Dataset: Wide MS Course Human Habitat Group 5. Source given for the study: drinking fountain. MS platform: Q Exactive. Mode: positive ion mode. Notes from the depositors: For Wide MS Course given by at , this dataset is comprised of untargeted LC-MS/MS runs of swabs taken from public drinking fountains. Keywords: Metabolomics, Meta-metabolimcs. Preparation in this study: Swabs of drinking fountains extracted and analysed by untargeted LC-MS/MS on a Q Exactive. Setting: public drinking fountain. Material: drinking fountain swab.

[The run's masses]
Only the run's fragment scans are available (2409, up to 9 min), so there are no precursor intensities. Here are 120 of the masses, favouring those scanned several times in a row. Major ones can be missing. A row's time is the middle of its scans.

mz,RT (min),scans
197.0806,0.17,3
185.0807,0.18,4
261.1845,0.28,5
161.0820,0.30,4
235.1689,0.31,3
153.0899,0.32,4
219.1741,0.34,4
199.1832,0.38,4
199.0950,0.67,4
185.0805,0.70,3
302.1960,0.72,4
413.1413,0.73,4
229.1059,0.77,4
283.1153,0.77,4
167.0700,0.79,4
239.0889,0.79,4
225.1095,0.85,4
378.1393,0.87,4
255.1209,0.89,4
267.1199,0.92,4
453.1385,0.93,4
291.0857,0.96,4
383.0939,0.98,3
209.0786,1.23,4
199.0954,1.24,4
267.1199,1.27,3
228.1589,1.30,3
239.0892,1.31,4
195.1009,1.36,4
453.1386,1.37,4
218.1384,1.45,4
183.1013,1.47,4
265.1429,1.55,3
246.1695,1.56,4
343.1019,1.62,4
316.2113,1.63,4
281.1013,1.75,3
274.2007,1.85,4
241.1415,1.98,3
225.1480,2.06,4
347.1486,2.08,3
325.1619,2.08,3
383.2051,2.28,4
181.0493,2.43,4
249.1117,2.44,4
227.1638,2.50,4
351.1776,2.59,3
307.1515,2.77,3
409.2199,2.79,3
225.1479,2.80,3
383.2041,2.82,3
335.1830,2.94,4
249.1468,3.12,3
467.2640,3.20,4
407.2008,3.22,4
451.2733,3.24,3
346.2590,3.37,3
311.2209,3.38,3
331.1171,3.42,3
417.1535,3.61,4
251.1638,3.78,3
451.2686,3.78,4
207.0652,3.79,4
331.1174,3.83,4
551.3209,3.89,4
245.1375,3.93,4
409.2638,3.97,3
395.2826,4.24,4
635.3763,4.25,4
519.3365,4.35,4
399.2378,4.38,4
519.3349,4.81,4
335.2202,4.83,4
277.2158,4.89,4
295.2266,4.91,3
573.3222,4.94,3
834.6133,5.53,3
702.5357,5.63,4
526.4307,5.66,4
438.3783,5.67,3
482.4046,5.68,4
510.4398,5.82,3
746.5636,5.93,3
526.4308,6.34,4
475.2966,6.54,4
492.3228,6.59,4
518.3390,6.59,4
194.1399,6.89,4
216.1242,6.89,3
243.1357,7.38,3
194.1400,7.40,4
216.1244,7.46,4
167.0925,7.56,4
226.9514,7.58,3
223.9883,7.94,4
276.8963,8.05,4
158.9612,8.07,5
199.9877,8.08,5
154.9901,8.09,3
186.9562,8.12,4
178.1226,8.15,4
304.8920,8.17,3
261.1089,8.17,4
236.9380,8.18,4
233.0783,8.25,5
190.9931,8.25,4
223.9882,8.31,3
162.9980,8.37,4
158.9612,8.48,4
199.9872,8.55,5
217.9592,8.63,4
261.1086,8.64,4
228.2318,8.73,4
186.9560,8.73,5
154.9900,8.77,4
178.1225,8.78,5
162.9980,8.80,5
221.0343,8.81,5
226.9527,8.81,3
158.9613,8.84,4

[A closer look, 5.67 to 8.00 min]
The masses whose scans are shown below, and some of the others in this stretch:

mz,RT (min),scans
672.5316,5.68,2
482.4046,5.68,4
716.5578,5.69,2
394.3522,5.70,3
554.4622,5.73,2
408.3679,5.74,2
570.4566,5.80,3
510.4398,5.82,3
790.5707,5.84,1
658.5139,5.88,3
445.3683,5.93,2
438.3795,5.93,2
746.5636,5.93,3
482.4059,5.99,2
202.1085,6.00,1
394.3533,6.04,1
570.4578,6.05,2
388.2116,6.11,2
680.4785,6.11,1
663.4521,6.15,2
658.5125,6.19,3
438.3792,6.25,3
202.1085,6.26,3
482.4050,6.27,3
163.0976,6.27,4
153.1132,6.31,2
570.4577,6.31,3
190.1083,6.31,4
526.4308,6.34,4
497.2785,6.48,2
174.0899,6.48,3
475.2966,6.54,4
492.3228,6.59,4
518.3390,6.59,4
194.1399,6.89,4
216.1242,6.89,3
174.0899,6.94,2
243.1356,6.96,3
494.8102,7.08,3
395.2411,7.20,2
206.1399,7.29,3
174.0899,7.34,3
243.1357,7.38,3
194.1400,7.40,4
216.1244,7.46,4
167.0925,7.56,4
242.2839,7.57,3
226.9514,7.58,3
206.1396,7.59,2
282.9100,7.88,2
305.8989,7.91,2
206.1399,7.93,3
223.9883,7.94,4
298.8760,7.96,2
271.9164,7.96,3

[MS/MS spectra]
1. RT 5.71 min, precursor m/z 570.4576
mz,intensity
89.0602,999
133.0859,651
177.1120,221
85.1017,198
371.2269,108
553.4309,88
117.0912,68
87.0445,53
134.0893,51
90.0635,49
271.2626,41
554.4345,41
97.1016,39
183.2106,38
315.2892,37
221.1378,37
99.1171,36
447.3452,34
Level 3: related to the [M+NH4]+ ion of Polidocanol, CCCCCCCCCCCCOCCOCCOCCOCCOCCOCCOCCOCCOCCO, with -CH2O (-30.0106 Da). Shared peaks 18, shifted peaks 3. Ion C29H64NO9+, neutral C29H60O9. The link is tentative.
Peaks:
  m/z 85.1017 C6H13+
  m/z 87.0445 C4H7O2+
  m/z 89.0602 C4H9O2+
  m/z 97.1016 C7H13+
  m/z 99.1171 C7H15+
  m/z 117.0912 C6H13O2+
  m/z 177.1120 C8H17O4+
  m/z 183.2106 C13H27+
  m/z 221.1378 C10H21O5+
  m/z 271.2626 C17H35O2+
  m/z 371.2269 C16H35O9+
  m/z 553.4309 C29H61O9+ loss of NH3

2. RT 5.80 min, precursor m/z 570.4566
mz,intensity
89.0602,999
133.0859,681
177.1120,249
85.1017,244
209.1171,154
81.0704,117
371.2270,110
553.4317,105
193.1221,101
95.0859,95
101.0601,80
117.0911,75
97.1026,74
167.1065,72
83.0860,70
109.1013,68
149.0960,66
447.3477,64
Likely formula C29H60O9 ([M+NH4]+, ion C29H64NO9+).
Peaks:
  m/z 81.0704 C6H9+
  m/z 83.0860 C6H11+
  m/z 85.1017 C6H13+
  m/z 89.0602 C4H9O2+
  m/z 95.0859 C7H11+
  m/z 101.0601 C5H9O2+
  m/z 109.1013 C8H13+
  m/z 117.0911 C6H13O2+
  m/z 167.1065 C10H15O2+
  m/z 177.1120 C8H17O4+
  m/z 193.1221 C12H17O2+
  m/z 209.1171 C12H17O3+
  m/z 371.2270 C16H35O9+
  m/z 553.4317 C29H61O9+ loss of NH3

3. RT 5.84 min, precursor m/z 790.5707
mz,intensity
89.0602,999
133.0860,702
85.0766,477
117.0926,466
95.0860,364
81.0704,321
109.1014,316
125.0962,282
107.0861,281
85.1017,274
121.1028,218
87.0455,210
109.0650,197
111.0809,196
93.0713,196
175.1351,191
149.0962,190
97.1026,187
Small ions: 111.0809 C7H11O+, 109.1014 C8H13+, 109.0650 C7H9O+, 107.0861 C8H11+, 95.0860 C7H11+, 89.0602 C4H9O2+, 85.1017 C6H13+, 85.0766 C4H9N2+, 81.0704 C6H9+.

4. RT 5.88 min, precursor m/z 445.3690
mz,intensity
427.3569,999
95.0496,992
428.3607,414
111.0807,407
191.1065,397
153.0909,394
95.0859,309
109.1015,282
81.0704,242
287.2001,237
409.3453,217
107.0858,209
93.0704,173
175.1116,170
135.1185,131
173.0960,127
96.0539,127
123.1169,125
Likely formula C29H48O3 ([M+H]+, ion C29H49O3+).
Peaks:
  m/z 81.0704 C6H9+
  m/z 93.0704 C7H9+
  m/z 95.0496 C6H7O+
  m/z 95.0859 C7H11+
  m/z 107.0858 C8H11+
  m/z 109.1015 C8H13+
  m/z 111.0807 C7H11O+
  m/z 123.1169 C9H15+
  m/z 173.0960 C12H13O+
  m/z 175.1116 C12H15O+
  m/z 191.1065 C12H15O2+
  m/z 287.2001 C19H27O2+
  m/z 409.3453 C29H45O+ loss of 2 H2O
  m/z 427.3569 C29H47O2+ loss of H2O

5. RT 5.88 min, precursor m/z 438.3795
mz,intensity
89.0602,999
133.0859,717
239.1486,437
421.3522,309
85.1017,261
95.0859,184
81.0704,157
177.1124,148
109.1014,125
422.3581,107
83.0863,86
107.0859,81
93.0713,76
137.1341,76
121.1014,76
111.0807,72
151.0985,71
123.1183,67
Likely formula C23H48O6 ([M+NH4]+, ion C23H52NO6+). Class: Organooxygen compounds.
Peaks:
  m/z 81.0704 C6H9+
  m/z 83.0863 C6H11+
  m/z 85.1017 C6H13+
  m/z 95.0859 C7H11+
  m/z 107.0859 C8H11+
  m/z 109.1014 C8H13+
  m/z 111.0807 C7H11O+
  m/z 239.1486 C10H23O6+
  m/z 421.3522 C23H49O6+ loss of NH3

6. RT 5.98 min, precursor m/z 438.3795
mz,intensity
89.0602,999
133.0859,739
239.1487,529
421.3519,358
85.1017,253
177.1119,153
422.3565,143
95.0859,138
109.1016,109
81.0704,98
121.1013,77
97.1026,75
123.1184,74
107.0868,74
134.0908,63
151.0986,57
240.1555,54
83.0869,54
Likely formula C23H48O6 ([M+NH4]+, ion C23H52NO6+).
Peaks:
  m/z 81.0704 C6H9+
  m/z 85.1017 C6H13+
  m/z 95.0859 C7H11+
  m/z 109.1016 C8H13+
  m/z 239.1487 C10H23O6+
  m/z 421.3519 C23H49O6+ loss of NH3

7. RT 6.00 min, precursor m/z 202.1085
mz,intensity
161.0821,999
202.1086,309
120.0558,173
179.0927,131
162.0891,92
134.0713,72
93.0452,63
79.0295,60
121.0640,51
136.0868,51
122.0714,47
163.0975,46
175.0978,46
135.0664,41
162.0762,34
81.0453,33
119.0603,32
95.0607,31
Ion formula C10H12N5+; adduct and structure open.
Peaks:
  m/z 79.0295 C4H3N2+
  m/z 93.0452 C5H5N2+
  m/z 120.0558 C6H6N3+ loss of C4H6N2
  m/z 122.0714 C6H8N3+ loss of C4H4N2
  m/z 134.0713 C7H8N3+ loss of C3H4N2
  m/z 136.0868 C7H10N3+ loss of C3H2N2
  m/z 161.0821 C8H9N4+ loss of C2H3N
  m/z 163.0975 C8H11N4+ loss of C2HN
  m/z 175.0978 C9H11N4+ loss of HCN
  m/z 202.1086 C10H12N5+ precursor

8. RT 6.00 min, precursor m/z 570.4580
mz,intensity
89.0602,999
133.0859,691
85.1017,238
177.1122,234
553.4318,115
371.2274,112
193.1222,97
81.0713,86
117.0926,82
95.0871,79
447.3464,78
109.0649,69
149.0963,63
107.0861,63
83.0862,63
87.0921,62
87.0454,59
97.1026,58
Likely formula C29H60O9 ([M+NH4]+, ion C29H64NO9+). Class: Organooxygen compounds.
Peaks:
  m/z 83.0862 C6H11+
  m/z 85.1017 C6H13+
  m/z 89.0602 C4H9O2+
  m/z 107.0861 C8H11+
  m/z 109.0649 C7H9O+
  m/z 177.1122 C8H17O4+
  m/z 193.1222 C12H17O2+
  m/z 371.2274 C16H35O9+
  m/z 553.4318 C29H61O9+ loss of NH3

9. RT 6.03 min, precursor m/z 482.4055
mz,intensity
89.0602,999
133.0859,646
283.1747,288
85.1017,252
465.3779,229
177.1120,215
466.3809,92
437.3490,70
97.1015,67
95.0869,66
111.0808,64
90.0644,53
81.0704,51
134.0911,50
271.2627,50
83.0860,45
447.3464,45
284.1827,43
Likely formula C25H52O7 ([M+NH4]+, ion C25H56NO7+).
Peaks:
  m/z 81.0704 C6H9+
  m/z 83.0860 C6H11+
  m/z 85.1017 C6H13+
  m/z 97.1015 C7H13+
  m/z 111.0808 C7H11O+
  m/z 283.1747 C12H27O7+
  m/z 437.3490 C23H49O7+ loss of C2H7N
  m/z 465.3779 C25H53O7+ loss of NH3

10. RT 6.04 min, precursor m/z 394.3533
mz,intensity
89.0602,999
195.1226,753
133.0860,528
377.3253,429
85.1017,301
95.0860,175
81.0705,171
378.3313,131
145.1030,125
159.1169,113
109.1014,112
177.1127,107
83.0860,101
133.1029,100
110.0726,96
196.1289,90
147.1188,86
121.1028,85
Likely formula C21H44O5 ([M+NH4]+, ion C21H48NO5+).
Peaks:
  m/z 81.0705 C6H9+
  m/z 83.0860 C6H11+
  m/z 85.1017 C6H13+
  m/z 95.0860 C7H11+
  m/z 109.1014 C8H13+
  m/z 159.1169 C12H15+
  m/z 195.1226 C8H19O5+
  m/z 377.3253 C21H45O5+ loss of NH3

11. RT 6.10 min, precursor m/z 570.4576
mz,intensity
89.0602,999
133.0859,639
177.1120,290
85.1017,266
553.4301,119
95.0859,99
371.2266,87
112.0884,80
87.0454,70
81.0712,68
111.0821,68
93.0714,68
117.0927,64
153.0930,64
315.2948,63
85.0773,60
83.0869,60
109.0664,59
Likely formula C29H60O9 ([M+NH4]+, ion C29H64NO9+). Class: Organooxygen compounds.
Peaks:
  m/z 85.1017 C6H13+
  m/z 89.0602 C4H9O2+
  m/z 95.0859 C7H11+
  m/z 177.1120 C8H17O4+
  m/z 371.2266 C16H35O9+
  m/z 553.4301 C29H61O9+ loss of NH3

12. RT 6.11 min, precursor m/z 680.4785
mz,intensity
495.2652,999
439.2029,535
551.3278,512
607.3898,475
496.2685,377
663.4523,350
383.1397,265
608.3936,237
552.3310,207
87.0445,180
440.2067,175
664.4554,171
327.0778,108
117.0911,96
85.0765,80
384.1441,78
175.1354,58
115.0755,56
[M+NH4]+ of C42H63O4P, probably Tris(2,4-di-tert-butylphenyl)phosphate, CC(C)(C)c1ccc(OP(=O)(Oc2ccc(C(C)(C)C)cc2C(C)(C)C)Oc2ccc(C(C)(C)C)cc2C(C)(C)C)c(C(C)(C)C)c1. Class: Organic phosphoric acids and derivatives.
Candidates for C42H63O4P [M+NH4]+, with the chance of each:
  Tris(2,4-di-tert-butylphenyl)phosphate, CC(C)(C)c1ccc(OP(=O)(Oc2ccc(C(C)(C)C)cc2C(C)(C)C)Oc2ccc(C(C)(C)C)cc2C(C)(C)C)c(C(C)(C)C)c1 0.83
  not listed 0.17
Peaks:
  m/z 327.0778 C18H16O4P+
  m/z 383.1397 C22H24O4P+
  m/z 439.2029 C26H32O4P+
  m/z 495.2652 C30H40O4P+
  m/z 551.3278 C34H48O4P+
  m/z 607.3898 C38H56O4P+ loss of C4H11N
  m/z 663.4523 C42H64O4P+ loss of NH3

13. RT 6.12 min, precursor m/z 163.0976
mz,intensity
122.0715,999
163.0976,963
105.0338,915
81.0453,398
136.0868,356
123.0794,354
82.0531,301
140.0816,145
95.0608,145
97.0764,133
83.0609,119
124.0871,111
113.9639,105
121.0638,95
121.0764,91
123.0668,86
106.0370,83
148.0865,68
Ion formula C8H11N4+; adduct and structure open.
Peaks:
  m/z 81.0453 C4H5N2+ loss of C4H6N2
  m/z 83.0609 C4H7N2+ loss of C4H4N2
  m/z 95.0608 C5H7N2+ loss of C3H4N2
  m/z 97.0764 C5H9N2+ loss of C3H2N2
  m/z 121.0764 C7H9N2+ loss of CH2N2
  m/z 122.0715 C6H8N3+ loss of C2H3N
  m/z 124.0871 C6H10N3+ loss of C2HN
  m/z 136.0868 C7H10N3+ loss of HCN
  m/z 163.0976 C8H11N4+ precursor

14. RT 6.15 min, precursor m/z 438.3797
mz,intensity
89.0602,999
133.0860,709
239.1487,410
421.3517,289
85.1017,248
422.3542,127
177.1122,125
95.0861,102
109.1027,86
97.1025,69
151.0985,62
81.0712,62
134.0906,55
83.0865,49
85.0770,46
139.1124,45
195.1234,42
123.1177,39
Likely formula C23H48O6 ([M+NH4]+, ion C23H52NO6+). Class: Organooxygen compounds.
Peaks:
  m/z 83.0865 C6H11+
  m/z 85.1017 C6H13+
  m/z 95.0861 C7H11+
  m/z 139.1124 C9H15O+
  m/z 195.1234 C8H19O5+
  m/z 239.1487 C10H23O6+
  m/z 421.3517 C23H49O6+ loss of NH3

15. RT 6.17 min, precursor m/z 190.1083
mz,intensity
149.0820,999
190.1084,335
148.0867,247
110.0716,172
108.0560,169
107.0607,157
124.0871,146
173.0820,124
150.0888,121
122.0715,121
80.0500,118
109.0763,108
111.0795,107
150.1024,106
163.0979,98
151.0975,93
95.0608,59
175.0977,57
Ion formula C9H12N5+; adduct and structure open.
Peaks:
  m/z 80.0500 C5H6N+
  m/z 95.0608 C5H7N2+ loss of C4H5N3
  m/z 107.0607 C6H7N2+ loss of C3H5N3
  m/z 108.0560 C5H6N3+ loss of C4H6N2
  m/z 109.0763 C6H9N2+ loss of C3H3N3
  m/z 110.0716 C5H8N3+ loss of C4H4N2
  m/z 122.0715 C6H8N3+ loss of C3H4N2
  m/z 124.0871 C6H10N3+ loss of C3H2N2
  m/z 148.0867 C8H10N3+ loss of CH2N2
  m/z 149.0820 C7H9N4+ loss of C2H3N
  m/z 150.1024 C8H12N3+ loss of CN2
  m/z 151.0975 C7H11N4+ loss of C2HN
  m/z 163.0979 C8H11N4+ loss of HCN
  m/z 173.0820 C9H9N4+ loss of NH3
  m/z 190.1084 C9H12N5+ precursor

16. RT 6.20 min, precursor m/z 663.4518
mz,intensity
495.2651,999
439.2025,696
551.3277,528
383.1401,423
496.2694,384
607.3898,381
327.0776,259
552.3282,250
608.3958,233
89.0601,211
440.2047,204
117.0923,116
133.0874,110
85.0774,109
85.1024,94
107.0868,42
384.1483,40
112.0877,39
Elutes with scan 12, and together they fit one molecule, C42H63O4P, as [M+NH4]+ there and [M+H]+ here. C42H63O4P, [M+H]+: Tris(2,4-di-tert-butylphenyl)phosphate or an isomer (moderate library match). c1(C(C)(C)C)cc(C(C)(C)C)ccc1OP(=O)(Oc1ccc(C(C)(C)C)cc1C(C)(C)C)Oc1ccc(C(C)(C)C)cc1C(C)(C)C. Compound class: Organic acids and derivatives > Organic phosphoric acids and derivatives.
Peaks:
  m/z 327.0776 C18H16O4P+
  m/z 383.1401 C22H24O4P+
  m/z 439.2025 C26H32O4P+
  m/z 495.2651 C30H40O4P+
  m/z 551.3277 C34H48O4P+
  m/z 607.3898 C38H56O4P+ loss of C4H8

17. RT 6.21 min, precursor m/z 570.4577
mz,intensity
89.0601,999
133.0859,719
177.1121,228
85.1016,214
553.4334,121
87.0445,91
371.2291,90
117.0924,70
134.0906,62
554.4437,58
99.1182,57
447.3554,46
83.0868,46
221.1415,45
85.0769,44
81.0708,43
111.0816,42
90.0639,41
Level 3: related to the [M+NH4]+ ion of Polidocanol, CCCCCCCCCCCCOCCOCCOCCOCCOCCOCCOCCOCCOCCO, with -CH2O (-30.0106 Da). (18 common, 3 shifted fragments) Formula C29H60O9, [M+NH4]+. The link is tentative.
Peaks:
  m/z 85.1016 C6H13+
  m/z 87.0445 C4H7O2+
  m/z 89.0601 C4H9O2+
  m/z 177.1121 C8H17O4+
  m/z 371.2291 C16H35O9+
  m/z 553.4334 C29H61O9+ loss of NH3

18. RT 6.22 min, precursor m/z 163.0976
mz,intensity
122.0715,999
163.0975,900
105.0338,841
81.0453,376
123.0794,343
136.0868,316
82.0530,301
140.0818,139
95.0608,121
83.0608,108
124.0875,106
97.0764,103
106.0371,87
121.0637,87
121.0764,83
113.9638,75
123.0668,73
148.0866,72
Ion formula C8H11N4+; adduct and structure open.
Peaks:
  m/z 81.0453 C4H5N2+ loss of C4H6N2
  m/z 83.0608 C4H7N2+ loss of C4H4N2
  m/z 95.0608 C5H7N2+ loss of C3H4N2
  m/z 97.0764 C5H9N2+ loss of C3H2N2
  m/z 121.0764 C7H9N2+ loss of CH2N2
  m/z 122.0715 C6H8N3+ loss of C2H3N
  m/z 124.0875 C6H10N3+ loss of C2HN
  m/z 136.0868 C7H10N3+ loss of HCN
  m/z 163.0975 C8H11N4+ precursor

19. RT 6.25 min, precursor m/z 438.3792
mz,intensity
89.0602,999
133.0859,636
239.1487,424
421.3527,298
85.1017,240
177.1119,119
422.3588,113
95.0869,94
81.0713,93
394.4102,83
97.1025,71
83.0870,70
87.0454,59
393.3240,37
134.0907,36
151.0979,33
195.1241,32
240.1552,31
Likely formula C23H48O6 ([M+NH4]+, ion C23H52NO6+). Class: Organooxygen compounds.
Peaks:
  m/z 85.1017 C6H13+
  m/z 239.1487 C10H23O6+
  m/z 421.3527 C23H49O6+ loss of NH3

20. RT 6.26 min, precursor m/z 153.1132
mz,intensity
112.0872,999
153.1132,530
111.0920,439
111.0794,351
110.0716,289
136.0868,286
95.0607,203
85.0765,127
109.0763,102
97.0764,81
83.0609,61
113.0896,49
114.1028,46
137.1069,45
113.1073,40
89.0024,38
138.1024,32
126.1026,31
Ion formula C7H13N4+; adduct and structure open.
Peaks:
  m/z 83.0609 C4H7N2+ loss of C3H6N2
  m/z 85.0765 C4H9N2+ loss of C3H4N2
  m/z 95.0607 C5H7N2+ loss of C2H6N2
  m/z 97.0764 C5H9N2+ loss of C2H4N2
  m/z 109.0763 C6H9N2+ loss of CH4N2
  m/z 110.0716 C5H8N3+ loss of C2H5N
  m/z 111.0920 C6H11N2+ loss of CH2N2
  m/z 112.0872 C5H10N3+ loss of C2H3N
  m/z 114.1028 C5H12N3+ loss of C2HN
  m/z 136.0868 C7H10N3+ loss of NH3
  m/z 153.1132 C7H13N4+ precursor

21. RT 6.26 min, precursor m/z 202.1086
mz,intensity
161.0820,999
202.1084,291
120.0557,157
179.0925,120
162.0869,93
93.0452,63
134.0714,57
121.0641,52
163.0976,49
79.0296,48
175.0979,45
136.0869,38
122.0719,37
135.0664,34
Ion formula C10H12N5+; adduct and structure open.
Peaks:
  m/z 79.0296 C4H3N2+
  m/z 93.0452 C5H5N2+
  m/z 120.0557 C6H6N3+ loss of C4H6N2
  m/z 134.0714 C7H8N3+ loss of C3H4N2
  m/z 161.0820 C8H9N4+ loss of C2H3N
  m/z 163.0976 C8H11N4+ loss of C2HN
  m/z 175.0979 C9H11N4+ loss of HCN
  m/z 202.1084 C10H12N5+ precursor

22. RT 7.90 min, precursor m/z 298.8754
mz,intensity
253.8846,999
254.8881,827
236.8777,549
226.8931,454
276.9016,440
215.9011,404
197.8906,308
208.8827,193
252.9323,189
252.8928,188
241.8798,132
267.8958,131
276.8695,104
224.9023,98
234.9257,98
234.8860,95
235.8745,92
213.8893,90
Likely inorganic or metal-containing ion.

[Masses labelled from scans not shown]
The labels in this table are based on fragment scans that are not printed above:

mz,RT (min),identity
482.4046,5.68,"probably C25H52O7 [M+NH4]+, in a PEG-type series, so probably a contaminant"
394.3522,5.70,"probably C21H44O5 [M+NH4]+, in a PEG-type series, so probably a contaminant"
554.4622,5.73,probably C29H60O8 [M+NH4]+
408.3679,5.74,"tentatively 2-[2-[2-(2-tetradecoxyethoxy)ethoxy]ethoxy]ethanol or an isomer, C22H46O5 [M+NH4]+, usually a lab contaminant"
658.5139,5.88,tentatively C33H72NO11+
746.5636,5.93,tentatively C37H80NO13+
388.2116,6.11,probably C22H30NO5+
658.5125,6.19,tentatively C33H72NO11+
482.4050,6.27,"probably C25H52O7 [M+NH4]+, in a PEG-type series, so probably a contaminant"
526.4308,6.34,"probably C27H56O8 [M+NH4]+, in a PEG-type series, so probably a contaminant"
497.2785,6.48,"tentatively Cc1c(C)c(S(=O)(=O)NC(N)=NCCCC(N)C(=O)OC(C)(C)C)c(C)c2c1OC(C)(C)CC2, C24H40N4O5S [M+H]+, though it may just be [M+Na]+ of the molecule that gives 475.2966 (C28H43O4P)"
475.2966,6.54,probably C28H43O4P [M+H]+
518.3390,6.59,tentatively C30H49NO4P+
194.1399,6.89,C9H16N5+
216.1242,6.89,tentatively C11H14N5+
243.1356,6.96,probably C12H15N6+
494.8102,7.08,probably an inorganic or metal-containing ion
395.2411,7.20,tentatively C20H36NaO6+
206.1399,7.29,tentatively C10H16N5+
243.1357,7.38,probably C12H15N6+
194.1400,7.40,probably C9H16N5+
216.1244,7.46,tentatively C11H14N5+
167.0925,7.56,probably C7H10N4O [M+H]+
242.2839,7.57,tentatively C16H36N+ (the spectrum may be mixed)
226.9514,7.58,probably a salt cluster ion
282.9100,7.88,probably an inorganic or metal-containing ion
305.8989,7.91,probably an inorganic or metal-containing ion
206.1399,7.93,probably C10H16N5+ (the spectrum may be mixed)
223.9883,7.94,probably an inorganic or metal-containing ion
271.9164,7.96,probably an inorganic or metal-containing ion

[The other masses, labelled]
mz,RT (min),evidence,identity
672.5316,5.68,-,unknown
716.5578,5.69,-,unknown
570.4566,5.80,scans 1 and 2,"probably C29H60O9 [M+NH4]+, in a PEG-type series, so probably a contaminant"
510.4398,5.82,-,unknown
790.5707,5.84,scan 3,unknown
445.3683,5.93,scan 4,probably C29H48O3 [M+H]+
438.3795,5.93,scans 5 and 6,"probably C23H48O6 [M+NH4]+, in a PEG-type series, so probably a contaminant"
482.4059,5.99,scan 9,"probably C25H52O7 [M+NH4]+, in a PEG-type series, so probably a contaminant"
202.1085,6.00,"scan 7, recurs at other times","C10H12N5+ (perhaps background, or a peak's tail)"
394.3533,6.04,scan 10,"probably C21H44O5 [M+NH4]+, in a PEG-type series, so probably a contaminant"
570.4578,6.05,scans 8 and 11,"probably C29H60O9 [M+NH4]+, in a PEG-type series, so probably a contaminant"
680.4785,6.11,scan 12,"likely Tris(2,4-di-tert-butylphenyl)phosphate, C42H63O4P [M+NH4]+, usually a lab contaminant"
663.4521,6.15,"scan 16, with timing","probably [M+H]+ of the molecule that gives 680.4785 (likely Tris(2,4-di-tert-butylphenyl)phosphate), usually a lab contaminant"
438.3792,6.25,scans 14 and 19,"probably C23H48O6 [M+NH4]+, in a PEG-type series, so probably a contaminant"
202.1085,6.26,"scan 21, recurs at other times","C10H12N5+ (perhaps background, or a peak's tail)"
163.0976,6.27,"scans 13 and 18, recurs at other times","C8H11N4+ (perhaps background, or a peak's tail)"
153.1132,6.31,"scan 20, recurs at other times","C7H13N4+ (perhaps background, or a peak's tail)"
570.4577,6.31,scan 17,"probably C29H60O9 [M+NH4]+, in a PEG-type series, so probably a contaminant"
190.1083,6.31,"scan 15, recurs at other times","C9H12N5+ (perhaps background, or a peak's tail)"
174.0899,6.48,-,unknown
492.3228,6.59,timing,probably [M+NH4]+ of the molecule that gives 475.2966 (C28H43O4P)
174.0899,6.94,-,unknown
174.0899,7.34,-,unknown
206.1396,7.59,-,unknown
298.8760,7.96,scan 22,probably an inorganic or metal-containing ion

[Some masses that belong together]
- At 6.11 min, 2 masses probably come from one molecule, likely Tris(2,4-di-tert-butylphenyl)phosphate (C42H63O4P), usually a lab contaminant: 680.4785 [M+NH4]+ and 663.4521 [M+H]+.
- At 6.54 min, 2 masses probably come from one molecule, C28H43O4P: 475.2966 [M+H]+ and 492.3228 [M+NH4]+.